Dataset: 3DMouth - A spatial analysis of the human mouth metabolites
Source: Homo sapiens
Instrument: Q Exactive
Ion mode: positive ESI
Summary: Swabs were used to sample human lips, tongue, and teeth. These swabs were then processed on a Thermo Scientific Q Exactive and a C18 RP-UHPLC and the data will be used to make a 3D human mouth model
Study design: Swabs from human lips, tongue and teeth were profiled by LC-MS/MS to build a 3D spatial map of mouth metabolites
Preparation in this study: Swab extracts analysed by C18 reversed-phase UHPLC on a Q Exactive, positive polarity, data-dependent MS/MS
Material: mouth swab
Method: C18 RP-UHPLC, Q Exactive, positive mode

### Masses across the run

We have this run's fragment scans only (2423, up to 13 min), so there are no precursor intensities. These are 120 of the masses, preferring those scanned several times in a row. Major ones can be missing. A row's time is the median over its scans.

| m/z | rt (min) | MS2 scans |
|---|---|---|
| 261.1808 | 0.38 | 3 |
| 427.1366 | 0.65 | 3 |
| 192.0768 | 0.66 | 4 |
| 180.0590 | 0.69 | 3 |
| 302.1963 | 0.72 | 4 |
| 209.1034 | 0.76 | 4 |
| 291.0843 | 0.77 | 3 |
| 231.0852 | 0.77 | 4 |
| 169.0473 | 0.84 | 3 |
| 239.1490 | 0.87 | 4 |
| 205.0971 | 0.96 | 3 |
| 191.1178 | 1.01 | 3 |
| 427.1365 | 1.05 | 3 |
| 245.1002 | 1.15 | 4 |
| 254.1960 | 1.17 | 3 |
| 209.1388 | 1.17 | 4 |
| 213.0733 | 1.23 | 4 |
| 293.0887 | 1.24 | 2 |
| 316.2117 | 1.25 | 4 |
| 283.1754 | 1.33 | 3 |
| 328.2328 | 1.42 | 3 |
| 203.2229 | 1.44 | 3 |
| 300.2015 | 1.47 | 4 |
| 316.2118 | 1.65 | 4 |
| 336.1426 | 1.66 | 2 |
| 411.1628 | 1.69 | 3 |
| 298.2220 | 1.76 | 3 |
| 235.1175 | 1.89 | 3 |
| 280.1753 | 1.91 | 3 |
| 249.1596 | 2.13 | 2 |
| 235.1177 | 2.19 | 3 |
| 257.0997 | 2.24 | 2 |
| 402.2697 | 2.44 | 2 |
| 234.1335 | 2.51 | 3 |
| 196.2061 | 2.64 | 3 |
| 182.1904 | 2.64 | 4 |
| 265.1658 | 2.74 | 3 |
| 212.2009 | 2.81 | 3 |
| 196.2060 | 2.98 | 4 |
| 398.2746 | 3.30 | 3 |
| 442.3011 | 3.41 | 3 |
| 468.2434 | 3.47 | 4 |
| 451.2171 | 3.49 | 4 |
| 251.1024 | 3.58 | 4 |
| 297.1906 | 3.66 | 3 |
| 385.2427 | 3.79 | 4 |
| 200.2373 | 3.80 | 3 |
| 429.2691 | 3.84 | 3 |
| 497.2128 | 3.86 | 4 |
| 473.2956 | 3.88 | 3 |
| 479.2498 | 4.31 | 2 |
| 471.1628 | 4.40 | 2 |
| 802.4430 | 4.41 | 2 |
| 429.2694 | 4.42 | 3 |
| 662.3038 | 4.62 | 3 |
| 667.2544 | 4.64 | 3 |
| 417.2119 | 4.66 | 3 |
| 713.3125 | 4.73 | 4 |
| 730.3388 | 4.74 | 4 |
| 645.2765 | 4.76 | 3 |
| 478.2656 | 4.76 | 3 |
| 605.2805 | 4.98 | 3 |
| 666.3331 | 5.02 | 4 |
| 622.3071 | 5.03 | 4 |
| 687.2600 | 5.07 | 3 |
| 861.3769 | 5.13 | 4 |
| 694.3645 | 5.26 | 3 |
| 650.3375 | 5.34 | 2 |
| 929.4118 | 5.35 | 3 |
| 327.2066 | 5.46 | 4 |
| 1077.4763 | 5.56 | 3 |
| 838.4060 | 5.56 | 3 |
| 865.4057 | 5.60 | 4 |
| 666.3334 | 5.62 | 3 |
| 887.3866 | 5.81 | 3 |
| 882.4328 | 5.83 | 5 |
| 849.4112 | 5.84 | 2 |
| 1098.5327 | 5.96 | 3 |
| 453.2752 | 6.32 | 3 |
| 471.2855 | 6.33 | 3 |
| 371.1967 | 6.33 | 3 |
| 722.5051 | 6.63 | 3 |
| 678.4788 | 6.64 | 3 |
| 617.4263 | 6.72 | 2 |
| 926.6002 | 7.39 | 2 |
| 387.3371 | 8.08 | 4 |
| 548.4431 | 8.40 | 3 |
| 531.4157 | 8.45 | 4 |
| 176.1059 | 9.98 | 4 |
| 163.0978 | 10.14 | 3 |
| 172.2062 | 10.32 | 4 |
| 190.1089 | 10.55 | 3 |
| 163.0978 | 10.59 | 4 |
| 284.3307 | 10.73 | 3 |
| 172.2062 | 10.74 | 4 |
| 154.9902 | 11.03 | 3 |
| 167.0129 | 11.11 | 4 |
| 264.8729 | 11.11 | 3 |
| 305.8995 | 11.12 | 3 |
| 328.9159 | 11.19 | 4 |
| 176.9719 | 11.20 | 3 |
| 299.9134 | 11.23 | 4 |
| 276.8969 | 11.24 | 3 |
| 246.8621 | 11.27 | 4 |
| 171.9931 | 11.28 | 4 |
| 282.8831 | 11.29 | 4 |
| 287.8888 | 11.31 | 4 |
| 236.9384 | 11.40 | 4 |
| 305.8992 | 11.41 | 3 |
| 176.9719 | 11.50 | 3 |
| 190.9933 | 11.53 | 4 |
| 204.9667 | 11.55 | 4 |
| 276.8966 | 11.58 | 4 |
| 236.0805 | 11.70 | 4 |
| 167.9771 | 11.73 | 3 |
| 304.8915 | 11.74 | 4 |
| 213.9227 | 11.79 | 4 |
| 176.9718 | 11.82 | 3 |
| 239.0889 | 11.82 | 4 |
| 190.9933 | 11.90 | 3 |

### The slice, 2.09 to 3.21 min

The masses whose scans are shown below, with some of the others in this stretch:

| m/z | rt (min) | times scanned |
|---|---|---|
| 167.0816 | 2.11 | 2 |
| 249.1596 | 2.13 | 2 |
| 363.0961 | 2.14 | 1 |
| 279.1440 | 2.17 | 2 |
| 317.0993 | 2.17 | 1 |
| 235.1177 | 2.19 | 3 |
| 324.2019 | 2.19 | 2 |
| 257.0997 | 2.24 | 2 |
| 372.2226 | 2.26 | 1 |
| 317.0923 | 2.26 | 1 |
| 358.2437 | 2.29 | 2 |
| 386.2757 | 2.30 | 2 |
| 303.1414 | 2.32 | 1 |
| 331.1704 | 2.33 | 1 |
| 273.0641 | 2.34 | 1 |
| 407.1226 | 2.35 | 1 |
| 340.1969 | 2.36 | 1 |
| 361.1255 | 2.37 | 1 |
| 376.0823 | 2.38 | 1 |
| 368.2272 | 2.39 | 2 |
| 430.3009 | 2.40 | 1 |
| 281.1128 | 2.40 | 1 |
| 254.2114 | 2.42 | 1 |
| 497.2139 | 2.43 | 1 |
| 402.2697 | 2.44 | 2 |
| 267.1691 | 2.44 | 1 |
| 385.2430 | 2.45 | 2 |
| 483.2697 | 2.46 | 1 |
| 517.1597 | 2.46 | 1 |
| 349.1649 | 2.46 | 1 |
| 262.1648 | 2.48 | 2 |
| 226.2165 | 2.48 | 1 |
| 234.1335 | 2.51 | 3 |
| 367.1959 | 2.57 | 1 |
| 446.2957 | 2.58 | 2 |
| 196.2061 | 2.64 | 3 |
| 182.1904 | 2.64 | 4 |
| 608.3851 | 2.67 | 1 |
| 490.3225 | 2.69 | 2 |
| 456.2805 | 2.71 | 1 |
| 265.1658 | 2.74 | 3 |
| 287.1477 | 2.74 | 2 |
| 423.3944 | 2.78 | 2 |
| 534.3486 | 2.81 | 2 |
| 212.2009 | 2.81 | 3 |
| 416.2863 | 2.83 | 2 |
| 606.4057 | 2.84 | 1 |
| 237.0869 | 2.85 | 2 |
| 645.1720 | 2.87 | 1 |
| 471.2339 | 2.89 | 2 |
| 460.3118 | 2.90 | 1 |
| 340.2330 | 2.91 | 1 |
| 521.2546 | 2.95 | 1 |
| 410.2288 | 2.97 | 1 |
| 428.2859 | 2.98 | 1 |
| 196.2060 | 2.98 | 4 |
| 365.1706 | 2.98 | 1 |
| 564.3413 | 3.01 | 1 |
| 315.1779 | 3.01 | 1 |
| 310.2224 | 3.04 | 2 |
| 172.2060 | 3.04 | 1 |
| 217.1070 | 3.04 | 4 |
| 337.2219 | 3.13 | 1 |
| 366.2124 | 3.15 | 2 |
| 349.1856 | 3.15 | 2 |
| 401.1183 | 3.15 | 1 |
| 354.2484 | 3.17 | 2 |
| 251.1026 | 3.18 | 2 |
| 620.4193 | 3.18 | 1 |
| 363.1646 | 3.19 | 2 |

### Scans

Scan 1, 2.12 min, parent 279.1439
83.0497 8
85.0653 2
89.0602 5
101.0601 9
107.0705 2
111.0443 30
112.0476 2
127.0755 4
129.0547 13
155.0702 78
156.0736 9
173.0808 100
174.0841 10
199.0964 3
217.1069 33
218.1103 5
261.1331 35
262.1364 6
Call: Mass differences fit H2O to 261.1331. Assigned product ions: 261.1331 C12H21O6+, 129.0547 C6H9O3+, 111.0443 C6H7O2+. [M+H]+ of C12H22O7; a weak lead is O=C(CCCCC(=O)OCCOCCO)OCCO or something close to it. Class: Fatty Acyls.
Structure candidates for C12H22O7 [M+H]+, most likely first:
- O=C(CCCCC(=O)OCCOCCO)OCCO 27%
- 6-[2-[2-(2-hydroxyethoxy)ethoxy]ethoxy]-6-oxohexanoic acid, O=C(O)CCCCC(=O)OCCOCCOCCO 3%
- not listed 70%

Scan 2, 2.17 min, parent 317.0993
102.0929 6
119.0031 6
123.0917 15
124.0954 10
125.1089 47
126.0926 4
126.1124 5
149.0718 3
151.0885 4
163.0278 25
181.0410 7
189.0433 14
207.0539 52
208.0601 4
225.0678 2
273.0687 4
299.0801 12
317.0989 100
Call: Appears at about the same time as scan 1, and the two masses fit one molecule, C12H22O7, as [M+H]+ there and [M+K]+ here. That would make the ion C12H22KO7+.

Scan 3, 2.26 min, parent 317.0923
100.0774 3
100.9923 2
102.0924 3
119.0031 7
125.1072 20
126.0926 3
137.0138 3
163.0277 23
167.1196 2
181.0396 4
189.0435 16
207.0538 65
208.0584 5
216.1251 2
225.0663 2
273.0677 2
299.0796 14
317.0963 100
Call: Formula candidates: C11H17N4O5S+, score 0.11. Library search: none.

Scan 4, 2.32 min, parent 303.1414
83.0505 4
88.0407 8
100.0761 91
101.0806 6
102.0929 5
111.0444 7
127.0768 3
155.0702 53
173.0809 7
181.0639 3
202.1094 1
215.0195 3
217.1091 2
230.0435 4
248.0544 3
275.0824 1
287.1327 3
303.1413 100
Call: Ion formula C12H24NaO7+; adduct and structure open. Another ion of the same compound would help confirm this.

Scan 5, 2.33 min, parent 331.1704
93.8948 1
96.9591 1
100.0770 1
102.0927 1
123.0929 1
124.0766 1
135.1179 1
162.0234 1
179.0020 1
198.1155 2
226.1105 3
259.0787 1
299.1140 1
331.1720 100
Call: Tentative composition C14H28NaO7+. Another ion of the same compound would help confirm this.

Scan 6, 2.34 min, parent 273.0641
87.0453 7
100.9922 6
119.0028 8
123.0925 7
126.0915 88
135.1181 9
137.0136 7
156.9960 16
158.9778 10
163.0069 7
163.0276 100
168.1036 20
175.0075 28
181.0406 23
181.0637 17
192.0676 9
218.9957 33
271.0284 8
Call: Low-mass fragments fit 123.0925 C7H11N2+, 87.0453 C4H7O2+. No confident formula. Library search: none.

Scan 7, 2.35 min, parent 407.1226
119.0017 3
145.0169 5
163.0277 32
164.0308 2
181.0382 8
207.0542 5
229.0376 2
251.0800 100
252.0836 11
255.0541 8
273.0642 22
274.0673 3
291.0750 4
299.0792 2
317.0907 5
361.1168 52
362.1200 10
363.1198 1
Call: Reads as metal adduct ion.

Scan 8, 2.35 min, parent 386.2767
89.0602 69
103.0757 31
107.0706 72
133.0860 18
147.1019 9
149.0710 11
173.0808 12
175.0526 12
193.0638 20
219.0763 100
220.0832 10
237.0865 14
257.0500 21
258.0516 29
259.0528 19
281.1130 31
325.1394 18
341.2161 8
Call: Tentative composition C17H40NO8+. Some main peaks are unassigned, so the spectrum may be mixed.

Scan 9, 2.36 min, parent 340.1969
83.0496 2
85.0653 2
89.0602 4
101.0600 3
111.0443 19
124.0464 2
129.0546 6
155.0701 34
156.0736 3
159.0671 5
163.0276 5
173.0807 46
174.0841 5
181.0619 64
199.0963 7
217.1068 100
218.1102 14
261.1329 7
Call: C14H30NO8+; most likely C14H26O8 as [M+NH4]+. No structure assigned. Some main peaks are unassigned, so the spectrum may be mixed.

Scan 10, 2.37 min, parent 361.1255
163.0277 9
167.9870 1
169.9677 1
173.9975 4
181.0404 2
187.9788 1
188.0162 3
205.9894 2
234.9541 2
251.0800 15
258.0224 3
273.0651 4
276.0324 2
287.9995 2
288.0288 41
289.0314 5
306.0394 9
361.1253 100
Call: Appears at about the same time as scan 9, and together they fit one molecule, C14H26O8, as [M+NH4]+ there and [M+K]+ here. So this ion is probably C14H26KO8+.

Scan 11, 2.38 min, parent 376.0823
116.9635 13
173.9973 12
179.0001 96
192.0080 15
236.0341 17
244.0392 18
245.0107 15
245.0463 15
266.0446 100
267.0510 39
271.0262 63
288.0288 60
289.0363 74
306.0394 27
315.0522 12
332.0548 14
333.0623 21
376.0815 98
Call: Mass differences fit C5H8O4 to 244.0392. Formula candidates: C16H19NNaO6S+, score 0.13. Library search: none.

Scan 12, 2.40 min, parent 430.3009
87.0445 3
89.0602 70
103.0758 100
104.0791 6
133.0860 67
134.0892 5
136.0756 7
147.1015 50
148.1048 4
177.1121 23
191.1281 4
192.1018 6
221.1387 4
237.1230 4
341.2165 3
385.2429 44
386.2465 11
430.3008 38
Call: Mass differences fit C2H7N to 385.2429. Low-mass fragments fit 89.0602 C4H9O2+. Possible markers: 89.0602 (polyethylene glycol unit). No confident formula. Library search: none.

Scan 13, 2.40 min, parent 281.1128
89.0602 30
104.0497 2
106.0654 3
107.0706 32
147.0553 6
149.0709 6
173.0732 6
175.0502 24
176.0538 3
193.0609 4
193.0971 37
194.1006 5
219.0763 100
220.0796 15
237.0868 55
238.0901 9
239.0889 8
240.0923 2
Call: Low-mass fragments fit 107.0706 C4H11O3+, 89.0602 C4H9O2+. Possible markers: 89.0602 (polyethylene glycol unit). Formula candidates: C13H17N2O5+, score 0.45. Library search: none.

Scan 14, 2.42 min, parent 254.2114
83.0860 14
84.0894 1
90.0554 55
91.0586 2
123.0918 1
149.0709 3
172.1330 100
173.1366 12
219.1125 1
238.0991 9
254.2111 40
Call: Assigned product ions: 172.1330 C9H18NO2+, 90.0554 C3H8NO2+, 83.0860 C6H11+. Tentative composition C15H28NO2+.

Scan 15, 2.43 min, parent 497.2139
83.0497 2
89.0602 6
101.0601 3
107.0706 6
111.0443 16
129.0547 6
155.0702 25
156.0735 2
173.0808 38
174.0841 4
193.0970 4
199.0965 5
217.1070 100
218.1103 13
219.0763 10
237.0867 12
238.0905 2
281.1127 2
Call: Reads as magnesium adduct ion (MgC17H37N4O9S+). This scan alone may not settle the call.

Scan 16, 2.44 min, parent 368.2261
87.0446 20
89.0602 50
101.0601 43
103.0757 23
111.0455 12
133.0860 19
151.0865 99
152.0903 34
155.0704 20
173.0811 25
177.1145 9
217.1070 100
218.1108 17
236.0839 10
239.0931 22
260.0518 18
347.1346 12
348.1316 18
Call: Low-mass fragments fit 111.0455 C6H7O2+, 89.0602 C4H9O2+, 87.0446 C4H7O2+. Possible markers: 89.0602 (polyethylene glycol unit). No confident formula. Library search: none.

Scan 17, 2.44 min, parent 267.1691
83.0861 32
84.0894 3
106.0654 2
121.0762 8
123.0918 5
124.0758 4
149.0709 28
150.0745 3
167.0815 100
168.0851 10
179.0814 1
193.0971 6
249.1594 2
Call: Assigned product ions: 167.0815 C8H11N2O2+, 149.0709 C8H9N2O+, 83.0861 C6H11+. Tentative composition C14H23N2O3+.

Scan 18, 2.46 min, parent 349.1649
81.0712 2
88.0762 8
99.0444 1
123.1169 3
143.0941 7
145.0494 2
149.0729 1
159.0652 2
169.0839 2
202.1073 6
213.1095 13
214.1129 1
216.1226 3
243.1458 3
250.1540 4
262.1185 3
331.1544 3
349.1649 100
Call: Mass differences fit H2O to 331.1544. Low-mass fragments fit 123.1169 C9H15+, 88.0762 C4H10NO+, 81.0712 C6H9+. No confident formula. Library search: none.

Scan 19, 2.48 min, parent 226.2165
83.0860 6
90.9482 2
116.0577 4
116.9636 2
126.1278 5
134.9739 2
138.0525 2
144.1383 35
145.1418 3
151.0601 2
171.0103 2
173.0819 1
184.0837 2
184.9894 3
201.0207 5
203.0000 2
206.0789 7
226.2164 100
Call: Assigned ions: 144.1383 C8H18NO+, 83.0860 C6H11+. C14H28NO+; most likely C14H27NO as [M+H]+. No structure assigned.
Structure candidates for C14H27NO [M+H]+, most likely first:
- 2-(dicyclohexylamino)ethanol, OCCN(C1CCCCC1)C1CCCCC1 27%
- N-cyclohexyloctanamide, CCCCCCCC(=O)NC1CCCCC1 5%
- not listed 68%

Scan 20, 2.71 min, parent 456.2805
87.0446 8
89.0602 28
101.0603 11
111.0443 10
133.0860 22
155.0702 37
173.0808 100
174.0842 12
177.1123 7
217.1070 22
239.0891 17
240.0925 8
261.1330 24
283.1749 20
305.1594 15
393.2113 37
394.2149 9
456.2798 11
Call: [M+NH4]+ of C20H38O10; a weak lead is CCOCCOCCOCCOCCOCCOCCOC(=O)CCCCC(=O)O or something close to it.
Structure candidates for C20H38O10 [M+NH4]+, most likely first:
- CCOCCOCCOCCOCCOCCOCCOC(=O)CCCCC(=O)O 18%
- not listed 82%

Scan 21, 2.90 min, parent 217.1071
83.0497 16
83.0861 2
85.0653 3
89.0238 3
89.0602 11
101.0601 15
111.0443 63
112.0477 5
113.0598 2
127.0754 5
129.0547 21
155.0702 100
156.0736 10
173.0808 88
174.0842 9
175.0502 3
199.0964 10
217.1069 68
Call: Assigned product ions: 129.0547 C6H9O3+, 111.0443 C6H7O2+, 101.0601 C5H9O2+, 83.0497 C5H7O+. Ion formula C10H17O5+; adduct and structure open. Possibly formed in the source.

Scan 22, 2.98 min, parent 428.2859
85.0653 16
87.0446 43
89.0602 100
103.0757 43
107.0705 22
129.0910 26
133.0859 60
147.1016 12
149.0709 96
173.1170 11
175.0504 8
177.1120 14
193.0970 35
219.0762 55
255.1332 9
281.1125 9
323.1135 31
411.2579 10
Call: Assigned product ions: 103.0757 C5H11O2+, 89.0602 C4H9O2+. Tentative composition C19H42NO9+.

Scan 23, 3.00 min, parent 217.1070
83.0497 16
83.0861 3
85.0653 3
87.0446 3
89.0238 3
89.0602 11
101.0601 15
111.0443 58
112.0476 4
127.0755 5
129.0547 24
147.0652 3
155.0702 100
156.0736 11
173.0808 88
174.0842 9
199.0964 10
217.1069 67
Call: Ion formula C10H17O5+; adduct and structure open. Possibly formed in the source.

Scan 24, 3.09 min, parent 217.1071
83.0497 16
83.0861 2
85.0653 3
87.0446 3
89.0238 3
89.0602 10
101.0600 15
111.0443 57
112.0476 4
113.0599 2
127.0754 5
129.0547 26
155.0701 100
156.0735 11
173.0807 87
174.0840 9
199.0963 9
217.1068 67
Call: Ion formula C10H17O5+; adduct and structure open. Possibly formed in the source.

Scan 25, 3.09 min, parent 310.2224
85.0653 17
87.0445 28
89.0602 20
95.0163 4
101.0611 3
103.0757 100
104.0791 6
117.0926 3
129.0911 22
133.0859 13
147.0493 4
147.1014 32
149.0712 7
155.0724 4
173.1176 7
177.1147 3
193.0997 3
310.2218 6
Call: C14H32NO6+; most likely C14H28O6 as [M+NH4]+. No structure assigned. Class: Organooxygen compounds.
Structure candidates for C14H28O6 [M+NH4]+, most likely first:
- C=CCOCCOCCOCCOCCOCCOC 44%
- not listed 56%

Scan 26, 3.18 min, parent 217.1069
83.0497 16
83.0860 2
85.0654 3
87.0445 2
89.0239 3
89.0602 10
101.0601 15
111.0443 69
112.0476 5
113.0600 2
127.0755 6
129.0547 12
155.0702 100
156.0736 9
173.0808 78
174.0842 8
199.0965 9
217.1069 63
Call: Assigned ions: 111.0443 C6H7O2+, 83.0497 C5H7O+. Ion formula C10H17O5+; adduct and structure open. Possibly formed in the source.

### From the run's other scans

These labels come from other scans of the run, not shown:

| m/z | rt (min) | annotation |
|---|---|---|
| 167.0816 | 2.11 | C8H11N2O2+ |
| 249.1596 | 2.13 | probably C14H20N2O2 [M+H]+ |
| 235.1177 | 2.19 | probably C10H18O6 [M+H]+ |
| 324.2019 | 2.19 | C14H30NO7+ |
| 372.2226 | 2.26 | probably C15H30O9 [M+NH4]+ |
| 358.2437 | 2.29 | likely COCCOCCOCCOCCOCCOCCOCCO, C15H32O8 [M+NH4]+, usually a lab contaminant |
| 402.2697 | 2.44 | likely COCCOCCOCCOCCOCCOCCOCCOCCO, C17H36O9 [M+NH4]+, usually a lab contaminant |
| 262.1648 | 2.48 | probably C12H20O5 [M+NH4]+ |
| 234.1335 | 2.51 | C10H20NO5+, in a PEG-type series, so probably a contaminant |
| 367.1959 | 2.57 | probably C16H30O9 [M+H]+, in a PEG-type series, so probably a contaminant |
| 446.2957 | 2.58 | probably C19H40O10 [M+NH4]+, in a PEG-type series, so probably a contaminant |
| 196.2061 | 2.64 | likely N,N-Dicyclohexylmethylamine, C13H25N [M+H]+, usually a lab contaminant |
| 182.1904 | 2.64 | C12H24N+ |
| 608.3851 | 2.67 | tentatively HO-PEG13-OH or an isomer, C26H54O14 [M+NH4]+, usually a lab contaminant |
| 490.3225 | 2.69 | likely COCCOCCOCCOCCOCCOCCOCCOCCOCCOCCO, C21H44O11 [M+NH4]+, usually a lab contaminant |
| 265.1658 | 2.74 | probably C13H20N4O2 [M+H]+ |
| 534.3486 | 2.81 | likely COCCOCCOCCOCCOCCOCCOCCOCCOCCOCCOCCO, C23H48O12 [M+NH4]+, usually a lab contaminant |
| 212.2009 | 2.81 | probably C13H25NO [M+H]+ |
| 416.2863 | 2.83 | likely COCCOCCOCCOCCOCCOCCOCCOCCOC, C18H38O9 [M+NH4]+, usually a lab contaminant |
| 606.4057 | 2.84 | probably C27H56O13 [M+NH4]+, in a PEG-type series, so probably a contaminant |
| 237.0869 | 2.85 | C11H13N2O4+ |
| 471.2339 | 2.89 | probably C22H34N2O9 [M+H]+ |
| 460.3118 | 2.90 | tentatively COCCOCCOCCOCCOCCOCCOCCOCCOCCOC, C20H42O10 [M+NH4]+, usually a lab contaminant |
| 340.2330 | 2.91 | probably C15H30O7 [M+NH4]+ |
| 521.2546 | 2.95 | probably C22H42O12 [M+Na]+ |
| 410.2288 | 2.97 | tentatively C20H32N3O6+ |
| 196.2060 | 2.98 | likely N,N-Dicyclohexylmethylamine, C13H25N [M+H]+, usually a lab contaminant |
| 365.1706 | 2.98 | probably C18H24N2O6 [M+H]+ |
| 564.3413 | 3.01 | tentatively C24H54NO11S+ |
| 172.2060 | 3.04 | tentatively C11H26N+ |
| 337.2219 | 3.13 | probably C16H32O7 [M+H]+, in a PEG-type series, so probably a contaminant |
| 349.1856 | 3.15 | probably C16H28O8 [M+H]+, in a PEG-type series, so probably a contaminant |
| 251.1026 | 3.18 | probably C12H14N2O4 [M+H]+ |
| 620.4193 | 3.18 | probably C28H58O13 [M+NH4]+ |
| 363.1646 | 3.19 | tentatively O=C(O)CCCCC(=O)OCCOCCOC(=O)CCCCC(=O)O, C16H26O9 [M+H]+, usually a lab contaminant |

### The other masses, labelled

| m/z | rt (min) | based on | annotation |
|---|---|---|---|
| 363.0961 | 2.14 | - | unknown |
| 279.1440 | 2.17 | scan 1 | tentatively O=C(CCCCC(=O)OCCOCCO)OCCO or an isomer, C12H22O7 [M+H]+, usually a lab contaminant |
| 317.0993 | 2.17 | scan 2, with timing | probably [M+K]+ of the molecule that gives 279.1440 (tentatively O=C(CCCCC(=O)OCCOCCO)OCCO or an isomer), usually a lab contaminant |
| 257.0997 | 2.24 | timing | probably [M+Na]+ of the molecule that gives 235.1177 (C10H18O6) |
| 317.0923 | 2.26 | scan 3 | unknown |
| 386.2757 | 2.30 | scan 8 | tentatively C17H40NO8+ (the spectrum may be mixed), in a PEG-type series, so probably a contaminant |
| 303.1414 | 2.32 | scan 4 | probably C12H24NaO7+ |
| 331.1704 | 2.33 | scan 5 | tentatively C14H28NaO7+ |
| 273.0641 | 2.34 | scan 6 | unknown |
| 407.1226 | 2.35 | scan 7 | probably a metal adduct ion |
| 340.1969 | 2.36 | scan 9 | probably C14H26O8 [M+NH4]+ (the spectrum may be mixed), in a PEG-type series, so probably a contaminant |
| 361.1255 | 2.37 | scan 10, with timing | probably [M+K]+ of the molecule that gives 340.1969 (C14H26O8), in a PEG-type series, so probably a contaminant |
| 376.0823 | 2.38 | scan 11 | unknown |
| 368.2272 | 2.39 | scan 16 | unknown |
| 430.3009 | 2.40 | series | probably an ethoxylated polymer, in a series with steps of C2H4O |
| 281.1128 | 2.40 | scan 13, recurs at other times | unknown (perhaps background, or a peak's tail) |
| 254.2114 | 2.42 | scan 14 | tentatively C15H28NO2+ |
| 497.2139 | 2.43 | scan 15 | probably a magnesium adduct ion |
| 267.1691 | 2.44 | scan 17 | tentatively C14H23N2O3+ |
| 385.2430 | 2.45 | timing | probably [M+H]+ of the molecule that gives 402.2697 (likely COCCOCCOCCOCCOCCOCCOCCOCCO), usually a lab contaminant |
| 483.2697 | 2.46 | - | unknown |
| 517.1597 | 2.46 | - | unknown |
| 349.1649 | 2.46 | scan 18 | unknown |
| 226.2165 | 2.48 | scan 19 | probably C14H27NO [M+H]+ |
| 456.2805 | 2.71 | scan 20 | tentatively CCOCCOCCOCCOCCOCCOCCOC(=O)CCCCC(=O)O or an isomer, C20H38O10 [M+NH4]+, usually a lab contaminant |
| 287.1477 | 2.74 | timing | probably [M+Na]+ of the molecule that gives 265.1658 (C13H20N4O2) |
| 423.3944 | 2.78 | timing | probably [2M+H]+ of the molecule that gives 212.2009 (C13H25NO) |
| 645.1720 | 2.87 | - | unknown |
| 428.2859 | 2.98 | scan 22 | tentatively C19H42NO9+ |
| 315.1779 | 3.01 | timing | probably [M+Na]+ of the molecule that gives 310.2224 (C14H28O6), in a PEG-type series, so probably a contaminant |
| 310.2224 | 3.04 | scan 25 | probably C14H28O6 [M+NH4]+, in a PEG-type series, so probably a contaminant |
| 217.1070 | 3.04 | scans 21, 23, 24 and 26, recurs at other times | C10H17O5+ (perhaps background, or a peak's tail) |
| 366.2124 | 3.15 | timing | probably [M+NH4]+ of the molecule that gives 349.1856 (C16H28O8), in a PEG-type series, so probably a contaminant |
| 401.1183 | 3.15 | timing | probably [M+K]+ of the molecule that gives 363.1646 (tentatively O=C(O)CCCCC(=O)OCCOCCOC(=O)CCCCC(=O)O), usually a lab contaminant |
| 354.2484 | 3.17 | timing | probably [M+NH4]+ of the molecule that gives 337.2219 (C16H32O7), in a PEG-type series, so probably a contaminant |

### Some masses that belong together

- At 2.17 min, 2 masses probably come from one molecule, tentatively O=C(CCCCC(=O)OCCOCCO)OCCO or an isomer (C12H22O7), usually a lab contaminant: 279.1440 [M+H]+ and 317.0993 [M+K]+.
- At 2.19 min, 2 masses probably come from one molecule, C10H18O6: 235.1177 [M+H]+ and 257.0997 [M+Na]+.
- At 2.36 min, 2 masses probably come from one molecule, C14H26O8, in a PEG-type series, so probably a contaminant: 340.1969 [M+NH4]+ and 361.1255 [M+K]+.
- At 2.44 min, 2 masses probably come from one molecule, likely COCCOCCOCCOCCOCCOCCOCCOCCO (C17H36O9), usually a lab contaminant: 402.2697 [M+NH4]+ and 385.2430 [M+H]+.
- At 2.74 min, 2 masses probably come from one molecule, C13H20N4O2: 265.1658 [M+H]+ and 287.1477 [M+Na]+.
- At 2.81 min, 2 masses probably come from one molecule, C13H25NO: 212.2009 [M+H]+ and 423.3944 [2M+H]+.
- At 3.04 min, 2 masses probably come from one molecule, C14H28O6, in a PEG-type series, so probably a contaminant: 310.2224 [M+NH4]+ and 315.1779 [M+Na]+.
- At 3.13 min, 2 masses probably come from one molecule, C16H32O7, in a PEG-type series, so probably a contaminant: 337.2219 [M+H]+ and 354.2484 [M+NH4]+.
- At 3.15 min, 2 masses probably come from one molecule, C16H28O8, in a PEG-type series, so probably a contaminant: 349.1856 [M+H]+ and 366.2124 [M+NH4]+.
- At 3.19 min, 2 masses probably come from one molecule, tentatively O=C(O)CCCCC(=O)OCCOCCOC(=O)CCCCC(=O)O (C16H26O9), usually a lab contaminant: 363.1646 [M+H]+ and 401.1183 [M+K]+.